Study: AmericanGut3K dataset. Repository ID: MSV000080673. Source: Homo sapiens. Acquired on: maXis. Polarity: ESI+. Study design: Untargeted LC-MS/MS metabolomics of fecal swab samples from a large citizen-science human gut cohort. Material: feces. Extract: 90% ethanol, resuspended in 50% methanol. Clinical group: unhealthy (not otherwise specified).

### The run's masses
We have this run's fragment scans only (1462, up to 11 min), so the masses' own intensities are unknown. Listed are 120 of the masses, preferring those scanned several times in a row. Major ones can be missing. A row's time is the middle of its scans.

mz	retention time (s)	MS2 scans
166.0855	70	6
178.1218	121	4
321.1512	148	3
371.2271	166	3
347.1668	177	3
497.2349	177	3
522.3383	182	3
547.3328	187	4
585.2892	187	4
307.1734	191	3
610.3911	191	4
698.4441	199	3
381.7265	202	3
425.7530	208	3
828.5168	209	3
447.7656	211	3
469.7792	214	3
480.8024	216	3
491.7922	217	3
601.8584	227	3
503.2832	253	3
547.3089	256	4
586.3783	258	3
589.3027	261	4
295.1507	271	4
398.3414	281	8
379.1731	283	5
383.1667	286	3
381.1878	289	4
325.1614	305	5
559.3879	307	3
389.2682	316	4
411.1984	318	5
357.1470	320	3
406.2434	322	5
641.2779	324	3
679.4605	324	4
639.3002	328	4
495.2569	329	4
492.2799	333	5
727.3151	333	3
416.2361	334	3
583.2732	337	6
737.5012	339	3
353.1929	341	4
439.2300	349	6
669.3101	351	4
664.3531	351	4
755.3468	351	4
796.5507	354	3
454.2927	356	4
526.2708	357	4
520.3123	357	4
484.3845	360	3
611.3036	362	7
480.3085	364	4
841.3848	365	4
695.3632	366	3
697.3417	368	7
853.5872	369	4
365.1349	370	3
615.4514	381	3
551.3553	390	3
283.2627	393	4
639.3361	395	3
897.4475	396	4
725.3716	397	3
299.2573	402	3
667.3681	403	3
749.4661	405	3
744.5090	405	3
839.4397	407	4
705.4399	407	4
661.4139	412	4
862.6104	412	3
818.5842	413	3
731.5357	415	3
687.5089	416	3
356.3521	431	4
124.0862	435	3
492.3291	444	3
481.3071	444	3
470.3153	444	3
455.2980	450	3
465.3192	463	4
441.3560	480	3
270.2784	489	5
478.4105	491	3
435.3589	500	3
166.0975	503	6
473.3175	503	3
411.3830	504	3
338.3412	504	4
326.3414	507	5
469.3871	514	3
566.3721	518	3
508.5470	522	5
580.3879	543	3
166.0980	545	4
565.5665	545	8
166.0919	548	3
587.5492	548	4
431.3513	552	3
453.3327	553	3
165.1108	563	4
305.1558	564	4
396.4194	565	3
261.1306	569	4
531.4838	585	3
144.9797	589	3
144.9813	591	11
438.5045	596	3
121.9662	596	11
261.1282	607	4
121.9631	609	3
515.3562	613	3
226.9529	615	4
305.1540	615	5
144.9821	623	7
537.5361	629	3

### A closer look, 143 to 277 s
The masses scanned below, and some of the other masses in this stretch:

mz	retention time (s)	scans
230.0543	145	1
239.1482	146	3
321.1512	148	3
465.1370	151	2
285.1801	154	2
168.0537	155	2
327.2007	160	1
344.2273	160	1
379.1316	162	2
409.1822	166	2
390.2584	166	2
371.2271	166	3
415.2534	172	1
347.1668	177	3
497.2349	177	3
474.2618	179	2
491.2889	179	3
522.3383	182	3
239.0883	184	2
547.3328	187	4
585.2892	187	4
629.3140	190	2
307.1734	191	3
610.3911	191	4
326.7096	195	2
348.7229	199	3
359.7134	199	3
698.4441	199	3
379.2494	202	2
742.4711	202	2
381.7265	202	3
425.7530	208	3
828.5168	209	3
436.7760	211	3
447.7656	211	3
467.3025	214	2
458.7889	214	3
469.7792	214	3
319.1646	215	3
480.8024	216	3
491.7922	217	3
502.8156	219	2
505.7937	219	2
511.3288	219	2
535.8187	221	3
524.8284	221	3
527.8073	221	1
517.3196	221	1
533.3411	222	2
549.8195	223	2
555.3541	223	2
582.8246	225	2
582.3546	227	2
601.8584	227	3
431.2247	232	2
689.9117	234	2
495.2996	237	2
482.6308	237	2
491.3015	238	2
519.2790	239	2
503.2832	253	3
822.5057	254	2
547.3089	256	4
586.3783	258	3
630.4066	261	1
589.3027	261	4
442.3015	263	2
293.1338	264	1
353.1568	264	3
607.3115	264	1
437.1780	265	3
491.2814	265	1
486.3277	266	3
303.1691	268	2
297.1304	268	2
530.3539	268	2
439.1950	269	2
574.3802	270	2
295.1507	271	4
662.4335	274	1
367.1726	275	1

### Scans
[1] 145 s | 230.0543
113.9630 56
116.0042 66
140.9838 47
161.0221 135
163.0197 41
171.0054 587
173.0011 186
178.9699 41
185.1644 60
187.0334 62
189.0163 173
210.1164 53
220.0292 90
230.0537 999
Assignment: [M+H]+ of C6H8ClN7O: Amiloride, NC(N)=NC(=O)c1nc(Cl)c(N)nc1N. Likely class: Diazines.
Ranked candidates for C6H8ClN7O [M+H]+: Amiloride, NC(N)=NC(=O)c1nc(Cl)c(N)nc1N, p=95%; other, p=5%
Annotated peaks: 161.0221: C4H6ClN4O+ (C2H3N3 lost); 230.0537: C6H9ClN7O+ (precursor)

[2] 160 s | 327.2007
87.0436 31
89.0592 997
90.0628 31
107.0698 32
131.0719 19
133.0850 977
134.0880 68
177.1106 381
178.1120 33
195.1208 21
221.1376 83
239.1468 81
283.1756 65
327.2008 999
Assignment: Ion formula C14H31O8+; adduct and structure open. Likely class: Organooxygen compounds.
Annotated peaks: 89.0592: C4H9O2+; 133.0850: C6H13O3+ (C8H18O5 lost); 177.1106: C8H17O4+ (C6H14O4 lost); 221.1376: C10H21O5+ (C4H10O3 lost); 283.1756: C12H27O7+ (C2H4O lost); 327.2008: C14H31O8+ (precursor)

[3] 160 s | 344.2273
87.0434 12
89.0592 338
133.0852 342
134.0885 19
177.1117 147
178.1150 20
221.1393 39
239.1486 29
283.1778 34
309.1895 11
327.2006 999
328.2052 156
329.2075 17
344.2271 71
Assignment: [M+NH4]+ of C14H30O8: heptaethylene glycol, OCCOCCOCCOCCOCCOCCOCCO. Likely class: Organooxygen compounds.
Ranked candidates for C14H30O8 [M+NH4]+: heptaethylene glycol, OCCOCCOCCOCCOCCOCCOCCO, p=97%; other, p=3%
Annotated peaks: 89.0592: C4H9O2+; 133.0852: C6H13O3+; 177.1117: C8H17O4+; 327.2006: C14H31O8+ (NH3 lost); 344.2271: C14H34NO8+ (precursor)

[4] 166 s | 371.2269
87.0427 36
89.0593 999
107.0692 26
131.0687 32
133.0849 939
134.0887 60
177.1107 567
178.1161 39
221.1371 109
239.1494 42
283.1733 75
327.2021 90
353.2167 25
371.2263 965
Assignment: Ion formula C16H35O9+; adduct and structure open. Likely class: Organooxygen compounds.
Annotated peaks: 89.0593: C4H9O2+; 133.0849: C6H13O3+; 177.1107: C8H17O4+ (C8H18O5 lost); 221.1371: C10H21O5+ (C6H14O4 lost); 239.1494: C10H23O6+ (C6H12O3 lost); 283.1733: C12H27O7+ (C4H8O2 lost); 327.2021: C14H31O8+ (C2H4O lost); 371.2263: C16H35O9+ (precursor)

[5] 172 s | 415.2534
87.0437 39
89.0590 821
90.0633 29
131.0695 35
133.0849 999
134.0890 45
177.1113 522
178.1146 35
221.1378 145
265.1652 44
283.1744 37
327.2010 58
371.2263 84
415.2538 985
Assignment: C18H38O10, seen as [M+H]+. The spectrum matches Nonaethylene glycol, OCCOCCOCCOCCOCCOCCOCCOCCOCCO (MSI level 2). A positional isomer or stereoisomer could give the same spectrum. Class: Organooxygen compounds.
Annotated peaks: 87.0437: C4H7O2+; 89.0590: C4H9O2+; 131.0695: C6H11O3+; 133.0849: C6H13O3+; 177.1113: C8H17O4+; 221.1378: C10H21O5+ (C8H18O5 lost); 265.1652: C12H25O6+ (C6H14O4 lost); 283.1744: C12H27O7+ (C6H12O3 lost); 327.2010: C14H31O8+ (C4H8O2 lost); 371.2263: C16H35O9+ (C2H4O lost); 415.2538: C18H39O10+ (precursor)

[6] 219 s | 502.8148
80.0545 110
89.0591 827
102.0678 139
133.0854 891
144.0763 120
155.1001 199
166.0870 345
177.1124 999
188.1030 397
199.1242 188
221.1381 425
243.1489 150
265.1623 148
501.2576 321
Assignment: Fragments with one fitting formula: 89.0591 C4H9O2+. Commonly read as 89.0591 (polyethylene glycol unit), though other structures fit. Formula: undetermined. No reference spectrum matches.

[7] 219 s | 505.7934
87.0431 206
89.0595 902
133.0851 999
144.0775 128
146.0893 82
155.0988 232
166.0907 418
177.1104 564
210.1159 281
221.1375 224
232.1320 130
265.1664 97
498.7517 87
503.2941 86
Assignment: Fragments with one fitting formula: 89.0595 C4H9O2+, 87.0431 C4H7O2+. Commonly read as 89.0595 (polyethylene glycol unit), though other structures fit. Formula: undetermined. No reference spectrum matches.

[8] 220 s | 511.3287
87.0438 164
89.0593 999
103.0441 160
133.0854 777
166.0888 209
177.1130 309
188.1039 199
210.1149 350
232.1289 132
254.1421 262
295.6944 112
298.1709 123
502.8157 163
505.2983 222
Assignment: Tentative composition C28H47O8+. This scan alone may not settle the call.
Annotated peaks: 87.0438: C4H7O2+

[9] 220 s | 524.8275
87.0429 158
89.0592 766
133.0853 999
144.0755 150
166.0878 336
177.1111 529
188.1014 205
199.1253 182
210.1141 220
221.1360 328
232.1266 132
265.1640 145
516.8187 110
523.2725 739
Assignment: Fragments with one fitting formula: 144.0755 C5H10N3O2+, 89.0592 C4H9O2+, 87.0429 C4H7O2+. Commonly read as 89.0592 (polyethylene glycol unit), though other structures fit. Formula: undetermined. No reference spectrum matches.

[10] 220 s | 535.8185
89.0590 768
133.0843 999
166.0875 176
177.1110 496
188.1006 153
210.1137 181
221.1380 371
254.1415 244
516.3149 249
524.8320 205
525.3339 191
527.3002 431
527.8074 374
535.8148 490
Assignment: Fragments with one fitting formula: 89.0590 C4H9O2+. Commonly read as 89.0590 (polyethylene glycol unit), though other structures fit. Formula: undetermined. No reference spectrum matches.

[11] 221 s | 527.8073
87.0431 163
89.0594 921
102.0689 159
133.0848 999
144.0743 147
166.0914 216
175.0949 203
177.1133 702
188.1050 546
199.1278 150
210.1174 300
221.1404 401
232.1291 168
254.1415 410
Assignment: Fragments with one fitting formula: 89.0594 C4H9O2+, 87.0431 C4H7O2+. Commonly read as 89.0594 (polyethylene glycol unit), though other structures fit. Formula: undetermined. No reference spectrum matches.

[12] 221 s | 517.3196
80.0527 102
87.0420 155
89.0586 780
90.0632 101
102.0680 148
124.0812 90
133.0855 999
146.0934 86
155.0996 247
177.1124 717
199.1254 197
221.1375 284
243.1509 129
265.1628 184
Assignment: Tentative composition C23H49O12+.
Ranked candidates for C23H48O12 [M+H]+: COCCOCCOCCOCCOCCOCCOCCOCCOCCOCCOCCO, p=42%; other, p=58%
Annotated peaks: 89.0586: C4H9O2+; 133.0855: C6H13O3+; 177.1124: C8H17O4+; 221.1375: C10H21O5+; 265.1628: C12H25O6+

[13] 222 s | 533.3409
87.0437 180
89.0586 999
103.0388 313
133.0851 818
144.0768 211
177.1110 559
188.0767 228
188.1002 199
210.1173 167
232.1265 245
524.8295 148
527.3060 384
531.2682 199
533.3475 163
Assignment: Fragments with one fitting formula: 103.0388 C4H7O3+, 89.0586 C4H9O2+, 87.0437 C4H7O2+. Commonly read as 89.0586 (polyethylene glycol unit), though other structures fit. Formula: undetermined. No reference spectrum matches.

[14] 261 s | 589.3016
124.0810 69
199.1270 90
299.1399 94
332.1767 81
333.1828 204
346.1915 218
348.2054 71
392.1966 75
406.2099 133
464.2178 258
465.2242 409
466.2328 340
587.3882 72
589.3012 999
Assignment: Ion C33H41N4O6+, likely [M+H]+ of C33H40N4O6; structure open. Likely class: Tetrapyrroles and derivatives.
Ranked candidates for C33H40N4O6 [M+H]+: C=CC1=C(C)C(CC2=NC(=Cc3[nH]c(CC4NC(=O)C(C)=C4CC)c(C)c3CCC(=O)O)C(CCC(=O)O)=C2C)NC1=O, p=37%; CCC1=C(C)C(C=c2[nH]c(=Cc3[nH]c(CC4NC(=O)C(C)=C4CC)c(C)c3CCC(=O)O)c(CCC(=O)O)c2C)=NC1=O, p=4%; CCC1=C(C)C(=O)N=C1C=c1[nH]c(=Cc2[nH]c(CC3NC(=O)C(CC)=C3C)c(C)c2CCC(=O)O)c(CCC(=O)O)c1C, p=4%; CCC1=C(C)C(=CC2=NC(=Cc3[nH]c(CC4NC(=O)C(C)=C4CC)c(C)c3CCC(=O)O)C(CCC(=O)O)=C2C)NC1=O (in silico), p=4%; other, p=51%
Annotated peaks: 299.1399: C17H19N2O3+; 346.1915: C22H24N3O+; 348.2054: C22H26N3O+; 392.1966: C23H26N3O3+ (C10H15NO3 lost); 406.2099: C24H28N3O3+ (C9H13NO3 lost); 464.2178: C26H30N3O5+ (C7H11NO lost); 465.2242: C28H33O6+ (C5H8N4 lost); 466.2328: C26H32N3O5+ (C7H9NO lost); 589.3012: C33H41N4O6+ (precursor)

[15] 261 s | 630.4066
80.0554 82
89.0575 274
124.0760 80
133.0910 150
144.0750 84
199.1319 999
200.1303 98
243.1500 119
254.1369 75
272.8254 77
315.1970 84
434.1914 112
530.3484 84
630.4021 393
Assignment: Ion C29H60NO13+, likely [M+NH4]+ of C29H56O13; structure open. This scan alone may not settle the call.
Annotated peaks: 199.1319: C11H19O3+; 254.1369: C13H20NO4+; 630.4021: C29H60NO13+ (precursor)

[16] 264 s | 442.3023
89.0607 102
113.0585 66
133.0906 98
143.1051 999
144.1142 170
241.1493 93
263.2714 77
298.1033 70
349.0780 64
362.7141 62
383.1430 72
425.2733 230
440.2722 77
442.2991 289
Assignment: Tentative composition C20H44NO9+. This scan alone may not settle the call. Much of the strong signal is not assigned to this ion.

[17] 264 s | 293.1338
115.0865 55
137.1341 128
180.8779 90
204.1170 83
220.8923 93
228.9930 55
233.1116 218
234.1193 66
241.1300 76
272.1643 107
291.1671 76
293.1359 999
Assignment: Tentative composition C14H22NaO5+. This scan alone may not settle the call.

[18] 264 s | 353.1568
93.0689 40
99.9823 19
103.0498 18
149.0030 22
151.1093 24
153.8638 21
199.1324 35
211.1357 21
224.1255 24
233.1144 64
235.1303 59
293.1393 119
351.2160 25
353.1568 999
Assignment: Tentative composition C16H26NaO7+.
Ranked candidates for C16H26O7 [M+Na]+: CC(=O)OCC1OC(C(C)C)C(C)C(OC(C)=O)C1OC(C)=O, p=5%; CC(=O)OC(C)C(O)C(OC(C)=O)C1(C)OC(=O)CCC1(C)C (in silico), p=5%; other, p=90%
Annotated peaks: 93.0689: C7H9+; 151.1093: C8H16NaO+; 199.1324: C11H19O3+ (C5H7NaO4 lost); 233.1144: C12H18NaO3+ (C4H8O4 lost); 235.1303: C12H20NaO3+ (C4H6O4 lost); 293.1393: C16H21O5+; 353.1568: C16H26NaO7+ (precursor)

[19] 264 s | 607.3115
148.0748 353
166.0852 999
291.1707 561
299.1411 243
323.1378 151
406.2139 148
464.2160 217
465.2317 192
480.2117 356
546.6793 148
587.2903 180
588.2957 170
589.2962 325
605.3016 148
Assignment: Tentative composition C33H43N4O7+. This scan alone may not settle the call.
Annotated peaks: 148.0748: C9H10NO+; 166.0852: C9H12NO2+; 291.1707: C16H23N2O3+; 323.1378: C19H19N2O3+; 464.2160: C26H30N3O5+ (C7H13NO2 lost); 465.2317: C22H33N4O7+ (C11H10 lost); 480.2117: C26H30N3O6+ (C7H13NO lost); 588.2957: C33H40N4O6+•

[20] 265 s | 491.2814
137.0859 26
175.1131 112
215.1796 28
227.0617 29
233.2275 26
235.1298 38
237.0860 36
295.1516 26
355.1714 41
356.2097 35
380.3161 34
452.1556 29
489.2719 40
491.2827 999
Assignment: Tentative composition C22H44NaO10+. This ion alone may not settle the call.

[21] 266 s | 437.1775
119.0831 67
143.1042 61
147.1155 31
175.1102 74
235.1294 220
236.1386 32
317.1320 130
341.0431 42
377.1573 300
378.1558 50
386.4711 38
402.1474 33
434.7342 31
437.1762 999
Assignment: Tentative composition C20H30NaO9+.
Annotated peaks: 147.1155: C11H15+; 235.1294: C12H20NaO3+; 377.1573: C18H26NaO7+ (C2H4O2 lost); 437.1762: C20H30NaO9+ (precursor)

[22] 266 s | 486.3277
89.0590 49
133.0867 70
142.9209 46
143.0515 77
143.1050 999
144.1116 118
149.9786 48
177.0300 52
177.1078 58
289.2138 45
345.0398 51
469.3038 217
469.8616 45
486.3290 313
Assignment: Ion formula C22H48NO10+; adduct and structure open. This scan alone may not settle the call. Much of the strong signal is not assigned to this ion.

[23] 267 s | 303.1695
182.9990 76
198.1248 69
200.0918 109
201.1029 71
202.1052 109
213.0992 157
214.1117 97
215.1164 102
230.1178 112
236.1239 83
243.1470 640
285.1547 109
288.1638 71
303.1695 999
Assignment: Tentative composition C17H23N2O3+.

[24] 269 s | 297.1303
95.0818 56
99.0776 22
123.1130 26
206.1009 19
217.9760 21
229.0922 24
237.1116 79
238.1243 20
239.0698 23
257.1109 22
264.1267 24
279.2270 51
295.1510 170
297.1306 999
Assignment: Tentative composition C13H22NaO6+.

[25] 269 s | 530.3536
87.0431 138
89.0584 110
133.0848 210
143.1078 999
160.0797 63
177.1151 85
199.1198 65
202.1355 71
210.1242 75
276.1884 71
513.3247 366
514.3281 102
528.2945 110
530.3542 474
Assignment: Ion formula C24H52NO11+; adduct and structure open. This scan alone may not settle the call.

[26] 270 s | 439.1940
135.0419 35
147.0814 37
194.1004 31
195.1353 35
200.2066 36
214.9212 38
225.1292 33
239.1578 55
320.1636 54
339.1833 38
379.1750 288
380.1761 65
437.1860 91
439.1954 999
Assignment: Tentative composition C20H32NaO9+.

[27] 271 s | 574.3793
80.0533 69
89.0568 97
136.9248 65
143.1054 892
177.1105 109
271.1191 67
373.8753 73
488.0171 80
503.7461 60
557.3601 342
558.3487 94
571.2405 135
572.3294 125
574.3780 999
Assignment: Ion C26H56NO12+, likely [M+NH4]+ of C26H52O12; structure open. This scan alone may not settle the call.
Ranked candidates for C26H52O12 [M+NH4]+: CCCCCC(=O)OCCOCCOCCOCCOCCOCCOCCOCCOCCOCCO, p=38%; CCC(C)(C)C(=O)OCCOCCOCCOCCOCCOCCOCCOCCOCCOCCO, p=7%; other, p=55%
Annotated peaks: 143.1054: C8H15O2+; 558.3487: C25H52NO12+ (CH4 lost); 574.3780: C26H56NO12+ (precursor)

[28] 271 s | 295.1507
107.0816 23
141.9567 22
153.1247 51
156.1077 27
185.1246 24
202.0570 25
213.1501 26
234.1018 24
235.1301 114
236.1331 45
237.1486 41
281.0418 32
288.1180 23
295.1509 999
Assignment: Tentative composition C14H24NaO5+.

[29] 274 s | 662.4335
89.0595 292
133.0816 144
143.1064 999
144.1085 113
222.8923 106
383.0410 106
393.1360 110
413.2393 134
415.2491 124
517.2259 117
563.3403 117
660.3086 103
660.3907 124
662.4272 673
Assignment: Ion formula C30H64NO14+; adduct and structure open. This scan alone may not settle the call.
Annotated peaks: 89.0595: C4H9O2+; 143.1064: C8H15O2+; 413.2393: C18H37O10+; 563.3403: C28H51O11+; 662.4272: C30H64NO14+ (precursor)

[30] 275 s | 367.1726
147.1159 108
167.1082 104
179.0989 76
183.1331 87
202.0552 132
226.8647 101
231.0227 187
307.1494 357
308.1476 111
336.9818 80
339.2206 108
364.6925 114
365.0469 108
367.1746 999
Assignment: Tentative composition C17H28NaO7+. This scan alone may not settle the call.

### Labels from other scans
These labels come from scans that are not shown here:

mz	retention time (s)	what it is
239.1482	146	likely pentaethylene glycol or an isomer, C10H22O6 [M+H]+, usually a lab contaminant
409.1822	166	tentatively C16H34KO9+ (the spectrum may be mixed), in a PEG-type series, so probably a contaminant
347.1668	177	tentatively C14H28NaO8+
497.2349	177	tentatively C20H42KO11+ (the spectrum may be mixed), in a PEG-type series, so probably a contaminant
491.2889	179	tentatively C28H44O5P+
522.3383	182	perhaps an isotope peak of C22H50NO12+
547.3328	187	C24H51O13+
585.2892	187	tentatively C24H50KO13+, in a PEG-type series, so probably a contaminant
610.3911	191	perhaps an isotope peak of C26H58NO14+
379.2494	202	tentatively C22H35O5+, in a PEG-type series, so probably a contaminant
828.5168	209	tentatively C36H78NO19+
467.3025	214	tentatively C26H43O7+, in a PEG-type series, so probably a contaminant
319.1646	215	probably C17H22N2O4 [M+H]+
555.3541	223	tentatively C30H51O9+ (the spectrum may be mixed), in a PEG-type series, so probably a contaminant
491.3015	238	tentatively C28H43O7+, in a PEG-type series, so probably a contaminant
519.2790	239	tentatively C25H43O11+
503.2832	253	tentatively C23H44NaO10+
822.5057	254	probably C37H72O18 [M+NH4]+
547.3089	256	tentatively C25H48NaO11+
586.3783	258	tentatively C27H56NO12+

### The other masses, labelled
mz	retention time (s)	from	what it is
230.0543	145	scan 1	Amiloride, C6H8ClN7O [M+H]+
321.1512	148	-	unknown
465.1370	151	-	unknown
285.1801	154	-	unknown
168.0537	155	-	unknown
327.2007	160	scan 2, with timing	probably [M+H]+ of the molecule that gives 344.2273 (heptaethylene glycol), usually a lab contaminant
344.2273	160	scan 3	heptaethylene glycol, C14H30O8 [M+NH4]+, usually a lab contaminant
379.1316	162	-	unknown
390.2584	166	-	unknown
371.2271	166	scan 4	C16H35O9+
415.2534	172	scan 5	putatively Nonaethylene glycol, C18H38O10 [M+H]+, usually a lab contaminant
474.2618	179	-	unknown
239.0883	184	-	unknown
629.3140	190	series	likely a PEG-type polymer or detergent, in a series 44.026 Da apart in neutral mass
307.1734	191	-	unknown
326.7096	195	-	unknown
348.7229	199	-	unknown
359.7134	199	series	likely a PEG-type polymer or detergent, in a series 44.026 Da apart in neutral mass
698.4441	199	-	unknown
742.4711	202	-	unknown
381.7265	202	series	likely a PEG-type polymer or detergent, in a series 44.026 Da apart in neutral mass
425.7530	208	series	likely a PEG-type polymer or detergent, in a series 44.026 Da apart in neutral mass
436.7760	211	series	likely a PEG-type polymer or detergent, in a series 44.026 Da apart in neutral mass
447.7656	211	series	likely a PEG-type polymer or detergent, in a series 44.026 Da apart in neutral mass
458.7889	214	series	likely a PEG-type polymer or detergent, in a series 44.026 Da apart in neutral mass
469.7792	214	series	likely a PEG-type polymer or detergent, in a series 44.026 Da apart in neutral mass
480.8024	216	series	likely a PEG-type polymer or detergent, in a series 44.026 Da apart in neutral mass
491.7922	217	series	likely a PEG-type polymer or detergent, in a series 44.026 Da apart in neutral mass
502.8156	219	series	likely a PEG-type polymer or detergent, in a series 44.026 Da apart in neutral mass
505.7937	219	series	likely a PEG-type polymer or detergent, in a series 44.026 Da apart in neutral mass
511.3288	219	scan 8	tentatively C28H47O8+, in a PEG-type series, so probably a contaminant
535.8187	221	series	likely a PEG-type polymer or detergent, in a series 44.026 Da apart in neutral mass
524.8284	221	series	likely a PEG-type polymer or detergent, in a series 44.026 Da apart in neutral mass
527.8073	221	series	likely a PEG-type polymer or detergent, in a series 44.026 Da apart in neutral mass
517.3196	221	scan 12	tentatively C23H49O12+
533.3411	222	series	likely a PEG-type polymer or detergent, in a series 44.026 Da apart in neutral mass
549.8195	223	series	likely a PEG-type polymer or detergent, in a series 44.026 Da apart in neutral mass
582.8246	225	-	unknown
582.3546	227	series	likely a PEG-type polymer or detergent, in a series 44.026 Da apart in neutral mass
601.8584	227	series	likely a PEG-type polymer or detergent, in a series 44.026 Da apart in neutral mass
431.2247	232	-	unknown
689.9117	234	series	likely a PEG-type polymer or detergent, in a series 44.026 Da apart in neutral mass
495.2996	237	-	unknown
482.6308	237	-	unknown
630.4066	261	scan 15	probably C29H56O13 [M+NH4]+
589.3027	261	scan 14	probably C33H40N4O6 [M+H]+
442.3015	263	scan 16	tentatively C20H44NO9+ (the spectrum may be mixed)
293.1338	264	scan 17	tentatively C14H22NaO5+
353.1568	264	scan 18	tentatively C16H26NaO7+
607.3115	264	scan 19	tentatively C33H43N4O7+
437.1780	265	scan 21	tentatively C20H30NaO9+
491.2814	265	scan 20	tentatively C22H44NaO10+
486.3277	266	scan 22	probably C22H48NO10+ (the spectrum may be mixed)
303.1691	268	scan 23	tentatively C17H23N2O3+
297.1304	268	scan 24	tentatively C13H22NaO6+
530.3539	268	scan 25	probably C24H52NO11+
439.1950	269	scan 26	tentatively C20H32NaO9+
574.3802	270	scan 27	probably C26H52O12 [M+NH4]+
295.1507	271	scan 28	tentatively C14H24NaO5+
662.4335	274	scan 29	probably C30H64NO14+
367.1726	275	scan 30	tentatively C17H28NaO7+

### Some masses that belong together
- At 160 s, 2 masses probably come from one molecule, heptaethylene glycol (C14H30O8), usually a lab contaminant: 344.2273 [M+NH4]+ and 327.2007 [M+H]+.